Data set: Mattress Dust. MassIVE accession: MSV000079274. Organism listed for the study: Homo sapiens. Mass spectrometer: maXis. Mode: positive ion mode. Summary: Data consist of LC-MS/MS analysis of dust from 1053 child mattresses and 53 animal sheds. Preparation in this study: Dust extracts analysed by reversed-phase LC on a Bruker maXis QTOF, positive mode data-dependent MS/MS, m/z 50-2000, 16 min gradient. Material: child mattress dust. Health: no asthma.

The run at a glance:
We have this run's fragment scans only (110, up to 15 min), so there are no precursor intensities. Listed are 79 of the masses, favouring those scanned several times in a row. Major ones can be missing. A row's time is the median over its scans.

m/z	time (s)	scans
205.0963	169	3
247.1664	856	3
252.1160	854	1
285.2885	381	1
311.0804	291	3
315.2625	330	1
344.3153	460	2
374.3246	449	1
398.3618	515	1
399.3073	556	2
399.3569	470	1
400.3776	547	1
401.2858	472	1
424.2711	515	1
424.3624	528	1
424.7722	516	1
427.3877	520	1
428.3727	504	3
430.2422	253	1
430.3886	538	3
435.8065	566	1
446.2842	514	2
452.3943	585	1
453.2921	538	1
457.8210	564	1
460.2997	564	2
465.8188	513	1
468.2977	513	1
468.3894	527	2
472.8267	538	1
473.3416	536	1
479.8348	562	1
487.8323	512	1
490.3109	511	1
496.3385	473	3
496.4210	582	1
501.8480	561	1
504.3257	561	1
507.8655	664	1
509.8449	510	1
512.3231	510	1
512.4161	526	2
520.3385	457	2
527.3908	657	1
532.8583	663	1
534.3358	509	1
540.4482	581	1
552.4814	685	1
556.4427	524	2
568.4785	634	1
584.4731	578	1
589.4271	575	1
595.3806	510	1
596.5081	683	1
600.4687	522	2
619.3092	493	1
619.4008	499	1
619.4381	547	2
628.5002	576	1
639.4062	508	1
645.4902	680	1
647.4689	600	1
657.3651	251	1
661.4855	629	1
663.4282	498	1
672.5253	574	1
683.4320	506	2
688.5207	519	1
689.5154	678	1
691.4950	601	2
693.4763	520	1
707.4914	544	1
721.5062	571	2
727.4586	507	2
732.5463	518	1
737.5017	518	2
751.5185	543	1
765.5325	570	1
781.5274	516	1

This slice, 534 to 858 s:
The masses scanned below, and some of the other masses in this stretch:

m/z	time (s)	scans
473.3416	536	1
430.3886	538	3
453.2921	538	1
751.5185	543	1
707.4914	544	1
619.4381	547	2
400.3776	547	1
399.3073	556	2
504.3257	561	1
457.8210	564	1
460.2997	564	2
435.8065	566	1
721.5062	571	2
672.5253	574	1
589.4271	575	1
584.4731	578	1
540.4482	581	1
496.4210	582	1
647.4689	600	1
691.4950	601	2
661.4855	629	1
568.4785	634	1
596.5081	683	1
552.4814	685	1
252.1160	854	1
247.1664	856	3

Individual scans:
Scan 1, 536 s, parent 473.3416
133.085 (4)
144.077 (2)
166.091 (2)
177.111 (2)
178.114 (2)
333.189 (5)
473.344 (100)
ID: Tentative composition C24H50NaO7+. Another ion of the same compound would help confirm this.
Fragment ions:
m/z 333.189 C14H30NaO7+
m/z 473.344 C24H50NaO7+ precursor

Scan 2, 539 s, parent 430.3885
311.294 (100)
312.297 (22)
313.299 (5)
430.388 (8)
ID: Tentatively bis(2-hydroxyethyl)-methyl-(2-octadecanoyloxyethyl)azanium, CCCCCCCCCCCCCCCCCC(=O)OCC[N+](C)(CCO)CCO or a related isomer (C25H52NO4, [M]+).
Fragment ions:
m/z 311.294 C20H39O2+
m/z 430.388 C25H52NO4+ precursor

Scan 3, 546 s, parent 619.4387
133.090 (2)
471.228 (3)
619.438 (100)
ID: Ion formula C31H64NaO10+; adduct and structure open. Another ion of the same compound would help confirm this.

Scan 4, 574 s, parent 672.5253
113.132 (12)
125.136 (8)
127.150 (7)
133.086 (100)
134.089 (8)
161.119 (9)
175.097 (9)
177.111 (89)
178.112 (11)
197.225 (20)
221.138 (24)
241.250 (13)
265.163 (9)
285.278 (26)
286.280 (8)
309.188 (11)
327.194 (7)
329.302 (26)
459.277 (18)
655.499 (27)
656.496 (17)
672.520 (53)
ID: Tentatively CCCCCCCCCCCCCCOCCOCCOCCOCCOCCOCCOCCOCCOCCOCCO or a related isomer (C34H70O11, [M+NH4]+).
Fragment ions:
m/z 113.132 C8H17+
m/z 175.097 C8H15O4+
m/z 197.225 C14H29+
m/z 221.138 C10H21O5+
m/z 241.250 C16H33O+
m/z 265.163 C12H25O6+
m/z 285.278 C18H37O2+
m/z 327.194 C21H27O3+
m/z 329.302 C20H41O3+
m/z 459.277 C20H43O11+
m/z 655.499 C34H71O11+
m/z 656.496 C33H70NO11+
m/z 672.520 C34H74NO11+ precursor

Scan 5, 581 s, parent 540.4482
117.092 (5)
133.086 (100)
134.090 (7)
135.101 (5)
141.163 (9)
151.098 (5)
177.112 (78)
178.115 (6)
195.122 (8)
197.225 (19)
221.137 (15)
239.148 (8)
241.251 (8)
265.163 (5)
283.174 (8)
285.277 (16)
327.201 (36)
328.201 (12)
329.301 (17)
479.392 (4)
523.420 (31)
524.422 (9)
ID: Ion C28H62NO8+, likely [M+NH4]+ of C28H58O8; structure open. A better scan would help confirm this.
Possible structures for C28H58O8 [M+NH4]+ (probability):
CCCCCCCCCCCCCCOCCOCCOCCOCCOCCOCCOCCO, p=0.36
other, p=0.64
Fragment ions:
m/z 117.092 C6H13O2+
m/z 135.101 C6H15O3+
m/z 141.163 C10H21+
m/z 195.122 C8H19O5+
m/z 197.225 C14H29+
m/z 239.148 C10H23O6+
m/z 241.251 C16H33O+
m/z 265.163 C12H25O6+
m/z 283.174 C12H27O7+
m/z 285.277 C18H37O2+
m/z 327.201 C14H31O8+
m/z 479.392 C26H55O7+
m/z 523.420 C28H59O8+

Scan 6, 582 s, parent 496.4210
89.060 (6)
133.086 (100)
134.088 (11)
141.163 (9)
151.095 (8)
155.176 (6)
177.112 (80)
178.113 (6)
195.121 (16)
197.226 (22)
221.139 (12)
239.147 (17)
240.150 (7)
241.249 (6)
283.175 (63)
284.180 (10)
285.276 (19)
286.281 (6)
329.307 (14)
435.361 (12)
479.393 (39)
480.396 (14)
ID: Ion C26H58NO7+, likely [M+NH4]+ of C26H54O7; structure open. Likely class: Organooxygen compounds. A better scan would help confirm this.
Possible structures for C26H54O7 [M+NH4]+ (probability):
3,6,9,12,15,18-Hexaoxadotriacontan-1-ol, CCCCCCCCCCCCCCOCCOCCOCCOCCOCCOCCO, p=0.35
CCCCCCCCCCCCC(C)OCCOCCOCCOCCOCCOCCO (in silico), p=0.06
other, p=0.59
Fragment ions:
m/z 141.163 C10H21+
m/z 151.095 C6H15O4+
m/z 195.121 C8H19O5+
m/z 197.226 C14H29+
m/z 239.147 C10H23O6+
m/z 283.175 C12H27O7+
m/z 479.393 C26H55O7+

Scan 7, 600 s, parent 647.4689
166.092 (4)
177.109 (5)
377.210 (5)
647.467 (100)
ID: Tentative composition C33H68NaO10+. A better scan would help confirm this.

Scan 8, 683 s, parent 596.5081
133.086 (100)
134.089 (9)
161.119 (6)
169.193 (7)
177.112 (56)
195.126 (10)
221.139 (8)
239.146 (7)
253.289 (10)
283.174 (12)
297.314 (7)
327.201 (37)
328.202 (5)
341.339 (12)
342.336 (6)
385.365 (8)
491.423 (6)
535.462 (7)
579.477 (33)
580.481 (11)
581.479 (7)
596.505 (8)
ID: Tentatively CCCCCCCCCCCCCCCCCCOCCOCCOCCOCCOCCOCCOCCO or a related isomer (C32H66O8, [M+NH4]+).
Fragment ions:
m/z 253.289 C18H37+
m/z 283.174 C12H27O7+
m/z 297.314 C20H41O+
m/z 327.201 C14H31O8+
m/z 535.462 C30H63O7+
m/z 579.477 C32H67O8+
m/z 596.505 C32H70NO8+ precursor

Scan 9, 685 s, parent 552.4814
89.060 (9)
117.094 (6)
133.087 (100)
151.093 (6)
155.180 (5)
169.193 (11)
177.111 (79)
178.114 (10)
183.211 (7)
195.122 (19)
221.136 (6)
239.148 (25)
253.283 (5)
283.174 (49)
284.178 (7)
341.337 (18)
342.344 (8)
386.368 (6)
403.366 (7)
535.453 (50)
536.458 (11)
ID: Tentatively CCCCCCCCCCCCCCCCCCOCCOCCOCCOCCOCCOCCO or a related isomer (C30H62O7, [M+NH4]+).
Possible structures for C30H62O7 [M+NH4]+ (probability):
CCCCCCCCCCCCCCCCCCOCCOCCOCCOCCOCCOCCO, p=0.41
other, p=0.59
Fragment ions:
m/z 155.180 C11H23+
m/z 183.211 C13H27+
m/z 195.122 C8H19O5+
m/z 239.148 C10H23O6+
m/z 283.174 C12H27O7+
m/z 535.453 C30H63O7+

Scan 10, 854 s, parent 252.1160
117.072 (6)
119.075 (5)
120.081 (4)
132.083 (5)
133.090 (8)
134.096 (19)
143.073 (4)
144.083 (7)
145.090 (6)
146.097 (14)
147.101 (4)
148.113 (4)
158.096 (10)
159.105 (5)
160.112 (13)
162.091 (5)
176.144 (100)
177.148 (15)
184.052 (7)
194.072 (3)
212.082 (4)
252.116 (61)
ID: Ranked ion formulas (unconfirmed): C12H18N3OS+ 0.29. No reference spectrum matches.

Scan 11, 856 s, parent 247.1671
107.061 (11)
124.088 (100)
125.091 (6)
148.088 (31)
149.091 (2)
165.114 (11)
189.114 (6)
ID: Tentative composition C12H19N6+.
Fragment ions:
m/z 107.061 C6H7N2+
m/z 124.088 C6H10N3+
m/z 148.088 C8H10N3+
m/z 165.114 C8H13N4+
m/z 189.114 C10H13N4+

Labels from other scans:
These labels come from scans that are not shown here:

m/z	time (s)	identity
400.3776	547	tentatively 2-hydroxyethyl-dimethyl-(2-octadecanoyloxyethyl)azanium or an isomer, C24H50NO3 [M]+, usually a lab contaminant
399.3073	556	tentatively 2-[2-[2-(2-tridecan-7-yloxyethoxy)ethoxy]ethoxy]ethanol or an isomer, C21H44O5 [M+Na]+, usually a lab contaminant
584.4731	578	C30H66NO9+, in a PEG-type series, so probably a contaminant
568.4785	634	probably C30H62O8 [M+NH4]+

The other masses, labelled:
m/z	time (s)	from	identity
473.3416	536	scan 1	tentatively C24H50NaO7+
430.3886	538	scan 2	tentatively bis(2-hydroxyethyl)-methyl-(2-octadecanoyloxyethyl)azanium or an isomer, C25H52NO4 [M]+, usually a lab contaminant
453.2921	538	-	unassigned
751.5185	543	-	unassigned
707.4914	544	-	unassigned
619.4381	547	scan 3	probably C31H64NaO10+
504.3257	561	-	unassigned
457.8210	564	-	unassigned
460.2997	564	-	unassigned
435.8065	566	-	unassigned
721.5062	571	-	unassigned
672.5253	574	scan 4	tentatively CCCCCCCCCCCCCCOCCOCCOCCOCCOCCOCCOCCOCCOCCOCCO or an isomer, C34H70O11 [M+NH4]+, usually a lab contaminant
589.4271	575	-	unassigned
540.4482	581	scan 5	probably C28H58O8 [M+NH4]+, in a PEG-type series, so probably a contaminant
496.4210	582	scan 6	probably C26H54O7 [M+NH4]+, in a PEG-type series, so probably a contaminant
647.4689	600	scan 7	tentatively C33H68NaO10+
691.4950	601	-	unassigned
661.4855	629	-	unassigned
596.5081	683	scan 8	tentatively CCCCCCCCCCCCCCCCCCOCCOCCOCCOCCOCCOCCOCCO or an isomer, C32H66O8 [M+NH4]+, usually a lab contaminant
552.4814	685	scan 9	tentatively CCCCCCCCCCCCCCCCCCOCCOCCOCCOCCOCCOCCO or an isomer, C30H62O7 [M+NH4]+, usually a lab contaminant
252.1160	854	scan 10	unassigned
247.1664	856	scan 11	tentatively C12H19N6+